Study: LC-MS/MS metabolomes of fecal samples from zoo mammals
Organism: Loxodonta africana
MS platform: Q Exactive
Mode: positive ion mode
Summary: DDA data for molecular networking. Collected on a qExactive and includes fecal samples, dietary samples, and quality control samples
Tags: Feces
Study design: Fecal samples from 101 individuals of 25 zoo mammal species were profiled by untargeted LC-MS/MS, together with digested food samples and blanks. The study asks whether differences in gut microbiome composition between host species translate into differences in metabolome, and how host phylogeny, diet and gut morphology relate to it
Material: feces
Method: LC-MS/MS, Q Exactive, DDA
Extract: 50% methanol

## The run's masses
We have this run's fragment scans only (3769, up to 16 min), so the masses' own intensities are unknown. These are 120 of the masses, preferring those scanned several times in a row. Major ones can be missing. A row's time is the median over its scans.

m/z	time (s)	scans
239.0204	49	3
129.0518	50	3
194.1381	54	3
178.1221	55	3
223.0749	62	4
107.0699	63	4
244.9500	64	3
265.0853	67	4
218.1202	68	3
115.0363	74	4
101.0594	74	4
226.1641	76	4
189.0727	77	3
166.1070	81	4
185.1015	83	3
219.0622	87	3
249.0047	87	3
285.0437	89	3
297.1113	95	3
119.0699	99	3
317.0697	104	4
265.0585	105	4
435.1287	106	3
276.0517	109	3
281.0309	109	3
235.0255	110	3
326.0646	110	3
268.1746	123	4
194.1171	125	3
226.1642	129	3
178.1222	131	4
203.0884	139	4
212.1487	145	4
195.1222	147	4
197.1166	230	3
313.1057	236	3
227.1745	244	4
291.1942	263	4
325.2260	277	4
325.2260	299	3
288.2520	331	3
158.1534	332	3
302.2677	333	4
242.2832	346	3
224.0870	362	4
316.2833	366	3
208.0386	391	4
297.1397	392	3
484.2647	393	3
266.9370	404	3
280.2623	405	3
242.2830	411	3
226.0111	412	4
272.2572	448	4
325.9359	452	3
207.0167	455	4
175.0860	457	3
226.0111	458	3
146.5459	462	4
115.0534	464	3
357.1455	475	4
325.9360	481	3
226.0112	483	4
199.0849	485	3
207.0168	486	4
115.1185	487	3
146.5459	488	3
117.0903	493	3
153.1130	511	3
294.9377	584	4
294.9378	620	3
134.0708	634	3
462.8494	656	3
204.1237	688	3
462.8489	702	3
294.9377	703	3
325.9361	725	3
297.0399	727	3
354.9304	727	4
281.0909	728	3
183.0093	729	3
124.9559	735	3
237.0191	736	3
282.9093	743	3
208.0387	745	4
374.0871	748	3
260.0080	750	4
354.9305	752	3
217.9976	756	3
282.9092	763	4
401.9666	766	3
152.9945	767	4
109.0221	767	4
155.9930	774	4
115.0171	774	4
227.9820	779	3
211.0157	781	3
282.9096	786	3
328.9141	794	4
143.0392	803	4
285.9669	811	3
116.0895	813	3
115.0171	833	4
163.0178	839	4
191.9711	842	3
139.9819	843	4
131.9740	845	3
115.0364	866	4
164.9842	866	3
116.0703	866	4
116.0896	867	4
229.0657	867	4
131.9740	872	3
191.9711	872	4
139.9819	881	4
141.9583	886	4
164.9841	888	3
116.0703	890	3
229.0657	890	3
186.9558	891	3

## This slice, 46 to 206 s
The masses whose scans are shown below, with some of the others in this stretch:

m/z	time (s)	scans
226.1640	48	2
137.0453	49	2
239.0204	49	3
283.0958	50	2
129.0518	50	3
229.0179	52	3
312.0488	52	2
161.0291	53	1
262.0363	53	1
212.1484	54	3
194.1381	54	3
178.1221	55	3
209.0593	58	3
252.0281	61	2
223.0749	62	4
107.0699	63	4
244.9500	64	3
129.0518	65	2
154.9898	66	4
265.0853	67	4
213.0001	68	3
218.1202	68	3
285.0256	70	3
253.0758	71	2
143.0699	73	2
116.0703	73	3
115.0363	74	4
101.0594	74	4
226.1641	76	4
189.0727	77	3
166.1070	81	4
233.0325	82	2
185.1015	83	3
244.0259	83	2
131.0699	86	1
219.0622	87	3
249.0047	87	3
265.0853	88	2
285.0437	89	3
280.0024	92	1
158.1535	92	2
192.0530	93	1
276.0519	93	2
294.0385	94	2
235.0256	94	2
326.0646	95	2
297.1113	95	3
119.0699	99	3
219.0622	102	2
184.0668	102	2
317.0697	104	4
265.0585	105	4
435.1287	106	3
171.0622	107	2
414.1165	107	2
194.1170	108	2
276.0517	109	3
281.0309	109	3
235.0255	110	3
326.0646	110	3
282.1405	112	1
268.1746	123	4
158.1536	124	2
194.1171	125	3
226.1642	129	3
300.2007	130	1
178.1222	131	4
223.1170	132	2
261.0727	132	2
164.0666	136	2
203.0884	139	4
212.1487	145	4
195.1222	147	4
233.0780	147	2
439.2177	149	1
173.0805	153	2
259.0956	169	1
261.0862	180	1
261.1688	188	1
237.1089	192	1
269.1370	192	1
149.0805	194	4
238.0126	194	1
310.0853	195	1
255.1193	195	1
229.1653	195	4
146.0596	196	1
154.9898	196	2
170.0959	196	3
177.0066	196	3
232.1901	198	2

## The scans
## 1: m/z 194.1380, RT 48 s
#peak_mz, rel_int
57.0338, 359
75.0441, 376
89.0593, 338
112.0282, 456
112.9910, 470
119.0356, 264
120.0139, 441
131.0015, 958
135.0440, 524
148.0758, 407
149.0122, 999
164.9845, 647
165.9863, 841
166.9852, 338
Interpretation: Best ion formula, uncertain: C8H20NO4+. Some main peaks are unassigned, so the spectrum may be mixed.

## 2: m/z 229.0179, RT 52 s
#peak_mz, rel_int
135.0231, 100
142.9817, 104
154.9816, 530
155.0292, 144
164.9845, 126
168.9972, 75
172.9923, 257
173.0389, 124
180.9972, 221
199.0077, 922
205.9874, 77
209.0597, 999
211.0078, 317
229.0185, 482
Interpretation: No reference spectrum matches. Formula: undetermined. Losses from the precursor: H2O to 211.0078, CH2O to 199.0077.

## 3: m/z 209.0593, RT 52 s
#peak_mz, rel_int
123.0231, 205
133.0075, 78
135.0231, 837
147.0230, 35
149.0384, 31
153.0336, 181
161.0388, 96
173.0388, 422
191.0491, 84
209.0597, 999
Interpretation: Reads as calcium adduct ion (CaC8H13N2O2+). A better scan would help confirm this. (p = 0.69)

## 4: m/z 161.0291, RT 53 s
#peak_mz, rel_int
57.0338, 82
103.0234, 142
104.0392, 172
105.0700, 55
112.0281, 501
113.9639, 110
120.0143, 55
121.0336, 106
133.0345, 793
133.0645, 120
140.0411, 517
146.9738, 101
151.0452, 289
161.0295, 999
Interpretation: Reads as magnesium adduct ion (MgC5H8NO2Na+). (p = 0.67)

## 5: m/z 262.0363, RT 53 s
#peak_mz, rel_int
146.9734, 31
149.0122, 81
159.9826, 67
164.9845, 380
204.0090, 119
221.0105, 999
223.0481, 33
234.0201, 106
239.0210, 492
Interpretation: Best ion formula, uncertain: C9H12NO6S+. A better scan would help confirm this. (p = 0.90).
Fragment ions: 164.9845 = C4H5O5S+; 204.0090 = C7H8O5S+•; 221.0105 = C7H9O6S+; 234.0201 = C8H10O6S+•

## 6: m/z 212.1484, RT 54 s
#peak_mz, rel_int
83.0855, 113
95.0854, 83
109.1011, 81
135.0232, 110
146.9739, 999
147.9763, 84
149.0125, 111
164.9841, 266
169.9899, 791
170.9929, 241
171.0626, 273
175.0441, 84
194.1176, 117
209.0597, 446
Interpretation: Best ion formula, uncertain: C8H22NO5+. This ion alone may not settle the call. Some main peaks are unassigned, so the spectrum may be mixed.

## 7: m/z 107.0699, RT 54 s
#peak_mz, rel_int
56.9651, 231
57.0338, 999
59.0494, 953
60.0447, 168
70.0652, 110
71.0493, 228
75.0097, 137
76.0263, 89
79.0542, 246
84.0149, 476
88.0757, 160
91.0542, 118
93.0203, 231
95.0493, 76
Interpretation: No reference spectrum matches. Formula: undetermined. Losses from the precursor: 2 H2O to 71.0493. Low-mass fragments fit 70.0652 C4H8N+, 60.0447 C2H6NO+, 59.0494 C3H7O+.

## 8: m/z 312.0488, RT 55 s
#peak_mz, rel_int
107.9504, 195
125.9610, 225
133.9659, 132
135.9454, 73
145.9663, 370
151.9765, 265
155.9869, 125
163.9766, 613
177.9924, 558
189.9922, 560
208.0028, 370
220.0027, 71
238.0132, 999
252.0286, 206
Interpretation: Reads as iron adduct ion (FeC9H20O8+). (p = 0.84)

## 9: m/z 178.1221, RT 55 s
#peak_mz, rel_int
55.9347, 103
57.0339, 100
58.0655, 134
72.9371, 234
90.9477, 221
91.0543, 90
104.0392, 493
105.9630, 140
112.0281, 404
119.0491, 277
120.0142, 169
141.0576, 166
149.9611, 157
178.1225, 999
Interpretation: The ion is C11H16NO+. Some main peaks are unassigned, so the spectrum may be mixed.

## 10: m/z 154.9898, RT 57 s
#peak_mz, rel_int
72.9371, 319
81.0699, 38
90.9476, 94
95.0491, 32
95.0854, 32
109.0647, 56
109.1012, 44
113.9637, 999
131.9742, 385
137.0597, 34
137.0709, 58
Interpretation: Reads as inorganic or metal-containing ion. (p = 0.80)

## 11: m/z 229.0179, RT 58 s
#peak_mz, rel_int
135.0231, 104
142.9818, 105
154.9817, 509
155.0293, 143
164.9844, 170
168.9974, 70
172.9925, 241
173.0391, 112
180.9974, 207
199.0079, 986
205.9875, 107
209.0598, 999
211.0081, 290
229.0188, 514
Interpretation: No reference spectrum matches. Formula: undetermined. Losses from the precursor: H2O to 211.0081, CH2O to 199.0079.

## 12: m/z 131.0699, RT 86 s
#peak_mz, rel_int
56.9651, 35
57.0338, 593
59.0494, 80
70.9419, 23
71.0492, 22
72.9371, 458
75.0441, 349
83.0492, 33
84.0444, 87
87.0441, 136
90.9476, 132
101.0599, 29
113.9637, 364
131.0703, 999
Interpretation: Ion C6H11O3+, likely [M+H]+ of C6H10O3; structure open. (p = 0.82).
Fragment ions: 57.0338 = C3H5O+; 59.0494 = C3H7O+; 75.0441 = C3H7O2+; 83.0492 = C5H7O+; 87.0441 = C4H7O2+; 101.0599 = C5H9O2+; 131.0703 = C6H11O3+ (precursor)
Candidates for C6H10O3 [M+H]+, with the chance of each: 0.17 Diglycidyl ether, C(OCC1CO1)C1CO1; 0.83 not listed

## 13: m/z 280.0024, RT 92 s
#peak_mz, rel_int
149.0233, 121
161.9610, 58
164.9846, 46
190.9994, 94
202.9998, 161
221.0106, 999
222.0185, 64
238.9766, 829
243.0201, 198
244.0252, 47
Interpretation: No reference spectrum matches. Tentative formulas, best first: C11H8ClN3O2P+, score 0.10.

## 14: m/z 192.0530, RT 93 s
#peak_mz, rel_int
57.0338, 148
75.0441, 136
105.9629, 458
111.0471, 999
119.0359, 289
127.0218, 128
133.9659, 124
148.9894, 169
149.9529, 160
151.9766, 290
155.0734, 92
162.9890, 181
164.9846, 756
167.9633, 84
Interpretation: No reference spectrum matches. Formula: undetermined. Low-mass fragments fit 75.0441 C3H7O2+, 57.0338 C3H5O+.

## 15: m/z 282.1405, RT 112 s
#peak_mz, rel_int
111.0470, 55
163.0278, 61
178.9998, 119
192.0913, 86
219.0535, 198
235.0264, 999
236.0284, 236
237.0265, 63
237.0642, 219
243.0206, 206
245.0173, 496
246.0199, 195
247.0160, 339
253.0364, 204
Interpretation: Reads as calcium adduct ion (CaC10H28NO3S+). (p = 0.57)

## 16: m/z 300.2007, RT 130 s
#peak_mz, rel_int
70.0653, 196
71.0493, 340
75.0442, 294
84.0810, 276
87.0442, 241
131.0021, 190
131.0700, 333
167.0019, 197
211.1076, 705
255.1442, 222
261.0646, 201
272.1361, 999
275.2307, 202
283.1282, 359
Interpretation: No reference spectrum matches. Formula: undetermined. Losses from the precursor: C2H7N to 255.1442. Low-mass fragments fit 87.0442 C4H7O2+, 84.0810 C5H10N+, 75.0442 C3H7O2+, 71.0493 C4H7O+, 70.0653 C4H8N+.

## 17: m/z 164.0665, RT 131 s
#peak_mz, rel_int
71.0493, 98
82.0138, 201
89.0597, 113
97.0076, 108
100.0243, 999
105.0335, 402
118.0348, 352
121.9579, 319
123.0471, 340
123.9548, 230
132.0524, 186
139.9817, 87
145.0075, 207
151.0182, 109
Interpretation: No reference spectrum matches. Formula: undetermined. Low-mass fragments fit 89.0597 C4H9O2+, 71.0493 C4H7O+.

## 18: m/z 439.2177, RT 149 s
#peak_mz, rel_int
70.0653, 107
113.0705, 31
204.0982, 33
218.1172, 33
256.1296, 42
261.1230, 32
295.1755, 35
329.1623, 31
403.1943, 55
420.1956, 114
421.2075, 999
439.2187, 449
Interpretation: Ion C20H31N4O7+, likely [M+H]+ of C20H30N4O7; structure open. A better scan would help confirm this. (p = 0.85).
Fragment ions: 70.0653 = C4H8N+; 256.1296 = C11H18N3O4+; 421.2075 = C20H29N4O6+; 439.2187 = C20H31N4O7+ (precursor)
Candidates for C20H30N4O7 [M+H]+, with the chance of each: 0.12 N=C(NCCCCNC(=O)C=Cc1ccc(O)cc1)NC1OC(CO)C(O)C(O)C1O (in silico); 0.88 not listed

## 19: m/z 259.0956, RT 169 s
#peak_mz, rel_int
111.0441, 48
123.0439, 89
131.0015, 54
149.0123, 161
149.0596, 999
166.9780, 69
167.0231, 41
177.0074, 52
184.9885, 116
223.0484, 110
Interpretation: Ion C15H15O4+, likely [M+H]+ of C15H14O4; structure open. (p = 0.85).
Fragment ions: 111.0441 = C6H7O2+; 123.0439 = C7H7O2+; 149.0596 = C9H9O2+
Candidates for C15H14O4 [M+H]+, with the chance of each: 0.49 Demethylvestitol, Oc1ccc(C2COc3cc(O)ccc3C2)c(O)c1; 0.08 3'-Hydroxyequol, Oc1ccc2c(c1)OCC(c1ccc(O)c(O)c1)C2; 0.05 4-(7-hydroxy-3,4-dihydro-2H-chromen-2-yl)benzene-1,2-diol, Oc1ccc2c(c1)OC(c1ccc(O)c(O)c1)CC2; 0.38 not listed

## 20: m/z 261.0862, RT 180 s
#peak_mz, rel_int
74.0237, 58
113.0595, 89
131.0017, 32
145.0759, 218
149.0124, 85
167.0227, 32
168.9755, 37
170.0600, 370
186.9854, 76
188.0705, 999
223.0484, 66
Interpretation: Likely O=C(O)C1Cc2c([nH]c3ccccc23)C(C(=O)O)N1 (C13H12N2O4, [M+H]+). (p = 0.71).
Fragment ions: 74.0237 = C2H4NO2+; 113.0595 = C6H9O2+; 145.0759 = C9H9N2+; 170.0600 = C11H8NO+; 188.0705 = C11H10NO2+
Candidates for C13H12N2O4 [M+H]+, with the chance of each: 0.71 O=C(O)C1Cc2c([nH]c3ccccc23)C(C(=O)O)N1; 0.29 not listed

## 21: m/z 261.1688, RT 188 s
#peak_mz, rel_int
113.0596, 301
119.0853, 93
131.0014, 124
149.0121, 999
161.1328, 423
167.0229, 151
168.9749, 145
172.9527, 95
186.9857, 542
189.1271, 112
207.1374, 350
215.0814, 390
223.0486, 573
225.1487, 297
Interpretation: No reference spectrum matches. Formula: undetermined. Losses from the precursor: 2 H2O to 225.1487, 3 H2O to 207.1374. Low-mass fragments fit 161.1328 C12H17+, 119.0853 C9H11+, 113.0596 C6H9O2+.

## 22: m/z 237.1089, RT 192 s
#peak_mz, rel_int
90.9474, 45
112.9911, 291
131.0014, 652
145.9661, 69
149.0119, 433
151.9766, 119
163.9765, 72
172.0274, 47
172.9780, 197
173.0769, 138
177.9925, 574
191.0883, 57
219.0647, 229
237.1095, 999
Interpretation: Best ion formula, uncertain: C11H18NaO4+. This ion alone may not settle the call. Some main peaks are unassigned, so the spectrum may be mixed.

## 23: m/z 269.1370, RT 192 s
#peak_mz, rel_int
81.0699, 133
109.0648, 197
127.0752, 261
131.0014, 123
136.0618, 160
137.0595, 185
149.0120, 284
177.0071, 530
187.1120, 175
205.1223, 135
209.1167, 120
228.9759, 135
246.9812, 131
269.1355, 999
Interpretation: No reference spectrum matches. Formula: undetermined. Losses from the precursor: C2H4O2 to 209.1167, CH2O2 + H2O to 205.1223. Low-mass fragments fit 136.0618 C5H6N5+, 127.0752 C7H11O2+, 109.0648 C7H9O+, 81.0699 C6H9+.

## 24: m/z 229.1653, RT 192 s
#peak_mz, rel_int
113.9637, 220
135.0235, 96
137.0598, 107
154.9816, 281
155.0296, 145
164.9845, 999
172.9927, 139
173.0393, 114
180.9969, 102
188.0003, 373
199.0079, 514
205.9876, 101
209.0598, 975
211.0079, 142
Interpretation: Best ion formula, uncertain: C10H21N4O2+. This spectrum alone may not be enough to confirm it. Some main peaks are unassigned, so the spectrum may be mixed.

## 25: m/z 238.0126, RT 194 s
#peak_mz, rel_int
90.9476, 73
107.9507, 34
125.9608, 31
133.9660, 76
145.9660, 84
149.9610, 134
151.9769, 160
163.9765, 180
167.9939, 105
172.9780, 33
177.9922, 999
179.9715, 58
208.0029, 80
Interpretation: Reads as inorganic or metal-containing ion. (p = 0.80)

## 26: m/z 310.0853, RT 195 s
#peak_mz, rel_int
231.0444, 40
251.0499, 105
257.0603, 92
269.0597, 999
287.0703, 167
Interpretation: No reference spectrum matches. Tentative formulas, best first: C21H12NO2+, score 0.88. If right, neutral C21H11NO2, [M+H]+.

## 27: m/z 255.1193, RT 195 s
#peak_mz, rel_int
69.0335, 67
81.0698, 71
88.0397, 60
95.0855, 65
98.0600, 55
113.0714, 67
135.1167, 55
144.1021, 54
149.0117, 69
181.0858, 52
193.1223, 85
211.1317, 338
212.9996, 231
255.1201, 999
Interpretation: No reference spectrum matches. Formula: undetermined. Low-mass fragments fit 95.0855 C7H11+, 88.0397 C3H6NO2+, 81.0698 C6H9+, 69.0335 C4H5O+.

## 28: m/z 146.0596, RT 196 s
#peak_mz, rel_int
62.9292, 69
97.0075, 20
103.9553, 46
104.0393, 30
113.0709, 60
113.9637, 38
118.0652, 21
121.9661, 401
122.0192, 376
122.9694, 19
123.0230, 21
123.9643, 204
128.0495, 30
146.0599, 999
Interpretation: Best ion formula, uncertain: C9H8NO+. May be an in-source fragment.

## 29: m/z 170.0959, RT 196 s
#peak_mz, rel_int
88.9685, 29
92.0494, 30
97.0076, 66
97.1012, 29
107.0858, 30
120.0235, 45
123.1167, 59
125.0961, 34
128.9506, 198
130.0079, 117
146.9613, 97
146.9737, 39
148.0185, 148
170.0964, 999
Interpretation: Best ion formula, uncertain: C12H12N+.

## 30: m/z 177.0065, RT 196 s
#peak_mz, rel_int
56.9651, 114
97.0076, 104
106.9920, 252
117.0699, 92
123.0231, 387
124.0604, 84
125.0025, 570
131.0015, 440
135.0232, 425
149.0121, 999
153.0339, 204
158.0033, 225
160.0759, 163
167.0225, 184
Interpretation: Reads as calcium adduct ion (CaC5H8NO2Na+). (p = 0.93)

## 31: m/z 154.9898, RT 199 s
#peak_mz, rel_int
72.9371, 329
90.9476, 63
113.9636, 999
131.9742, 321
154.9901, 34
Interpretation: Reads as inorganic or metal-containing ion. (p = 0.80)

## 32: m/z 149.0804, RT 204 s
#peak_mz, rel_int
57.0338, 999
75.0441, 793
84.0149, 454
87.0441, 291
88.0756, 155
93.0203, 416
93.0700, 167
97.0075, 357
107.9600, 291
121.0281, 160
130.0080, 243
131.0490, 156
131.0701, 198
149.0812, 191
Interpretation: The ion is C6H13O4+.

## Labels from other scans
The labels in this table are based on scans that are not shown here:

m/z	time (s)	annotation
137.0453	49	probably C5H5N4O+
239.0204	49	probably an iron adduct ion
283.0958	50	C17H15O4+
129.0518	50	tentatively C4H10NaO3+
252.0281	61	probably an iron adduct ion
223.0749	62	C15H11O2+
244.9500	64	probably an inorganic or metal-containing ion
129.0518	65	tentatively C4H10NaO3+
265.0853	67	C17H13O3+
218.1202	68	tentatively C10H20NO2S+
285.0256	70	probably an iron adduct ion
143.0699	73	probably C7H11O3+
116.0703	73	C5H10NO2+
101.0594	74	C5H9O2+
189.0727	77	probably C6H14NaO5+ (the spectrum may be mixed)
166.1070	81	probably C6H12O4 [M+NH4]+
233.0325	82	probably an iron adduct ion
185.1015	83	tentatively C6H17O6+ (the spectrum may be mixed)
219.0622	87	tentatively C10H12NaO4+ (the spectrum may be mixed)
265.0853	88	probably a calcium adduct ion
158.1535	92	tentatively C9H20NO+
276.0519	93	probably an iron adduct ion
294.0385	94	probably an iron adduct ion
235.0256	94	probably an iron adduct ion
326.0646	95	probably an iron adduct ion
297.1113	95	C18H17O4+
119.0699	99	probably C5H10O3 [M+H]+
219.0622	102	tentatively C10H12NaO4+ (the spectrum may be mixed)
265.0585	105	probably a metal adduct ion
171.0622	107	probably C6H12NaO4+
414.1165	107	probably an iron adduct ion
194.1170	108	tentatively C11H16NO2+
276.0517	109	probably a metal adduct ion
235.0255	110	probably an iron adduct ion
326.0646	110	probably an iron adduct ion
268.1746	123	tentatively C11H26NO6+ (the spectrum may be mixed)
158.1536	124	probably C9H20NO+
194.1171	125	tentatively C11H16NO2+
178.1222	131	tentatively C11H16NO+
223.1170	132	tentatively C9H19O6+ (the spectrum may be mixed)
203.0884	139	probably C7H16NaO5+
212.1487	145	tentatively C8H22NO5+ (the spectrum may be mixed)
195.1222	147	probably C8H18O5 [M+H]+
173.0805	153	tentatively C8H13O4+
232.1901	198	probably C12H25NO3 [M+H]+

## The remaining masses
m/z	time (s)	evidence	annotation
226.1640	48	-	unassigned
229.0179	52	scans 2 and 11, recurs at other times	unassigned (perhaps background, or a peak's tail)
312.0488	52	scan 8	probably an iron adduct ion
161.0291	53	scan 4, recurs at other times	probably a magnesium adduct ion (perhaps background, or a peak's tail)
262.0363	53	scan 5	tentatively C9H12NO6S+
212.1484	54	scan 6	tentatively C8H22NO5+ (the spectrum may be mixed)
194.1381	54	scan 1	tentatively C8H20NO4+ (the spectrum may be mixed)
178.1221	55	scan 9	probably C11H16NO+ (the spectrum may be mixed)
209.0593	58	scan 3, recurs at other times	probably a calcium adduct ion (perhaps background, or a peak's tail)
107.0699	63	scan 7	unassigned
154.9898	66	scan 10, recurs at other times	probably an inorganic or metal-containing ion (perhaps background, or a peak's tail)
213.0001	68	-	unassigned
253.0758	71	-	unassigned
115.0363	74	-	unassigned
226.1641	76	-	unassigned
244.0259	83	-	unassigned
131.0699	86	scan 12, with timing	probably [M+H-H2O]+ of the molecule that gives 166.1070 (C6H12O4)
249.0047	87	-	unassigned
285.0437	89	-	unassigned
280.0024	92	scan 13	unassigned
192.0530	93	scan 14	unassigned
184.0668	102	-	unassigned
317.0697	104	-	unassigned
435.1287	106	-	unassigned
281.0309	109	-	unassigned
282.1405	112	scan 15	probably a calcium adduct ion
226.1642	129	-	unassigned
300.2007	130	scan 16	unassigned
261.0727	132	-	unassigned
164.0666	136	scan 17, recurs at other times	unassigned (perhaps background, or a peak's tail)
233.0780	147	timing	probably [M+K]+ of the molecule that gives 195.1222 (C8H18O5)
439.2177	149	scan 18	probably C20H30N4O7 [M+H]+
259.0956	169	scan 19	probably C15H14O4 [M+H]+
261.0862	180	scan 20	likely O=C(O)C1Cc2c([nH]c3ccccc23)C(C(=O)O)N1, C13H12N2O4 [M+H]+
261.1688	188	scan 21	unassigned
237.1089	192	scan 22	tentatively C11H18NaO4+ (the spectrum may be mixed)
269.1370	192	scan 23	unassigned
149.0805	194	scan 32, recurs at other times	probably C6H13O4+ (perhaps background, or a peak's tail)
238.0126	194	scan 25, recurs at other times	probably an inorganic or metal-containing ion (perhaps background, or a peak's tail)
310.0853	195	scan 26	unassigned
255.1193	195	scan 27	unassigned
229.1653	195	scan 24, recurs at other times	tentatively C10H21N4O2+ (the spectrum may be mixed) (perhaps background, or a peak's tail)
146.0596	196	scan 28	tentatively C9H8NO+
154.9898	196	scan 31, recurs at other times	probably an inorganic or metal-containing ion (perhaps background, or a peak's tail)
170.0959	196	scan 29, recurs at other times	tentatively C12H12N+ (perhaps background, or a peak's tail)
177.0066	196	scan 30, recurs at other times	probably a calcium adduct ion (perhaps background, or a peak's tail)

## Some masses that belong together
- At 81 s, 2 masses probably come from one molecule, C6H12O4: 166.1070 [M+NH4]+ and 131.0699 [M+H-H2O]+.
- At 147 s, 2 masses probably come from one molecule, C8H18O5: 195.1222 [M+H]+ and 233.0780 [M+K]+.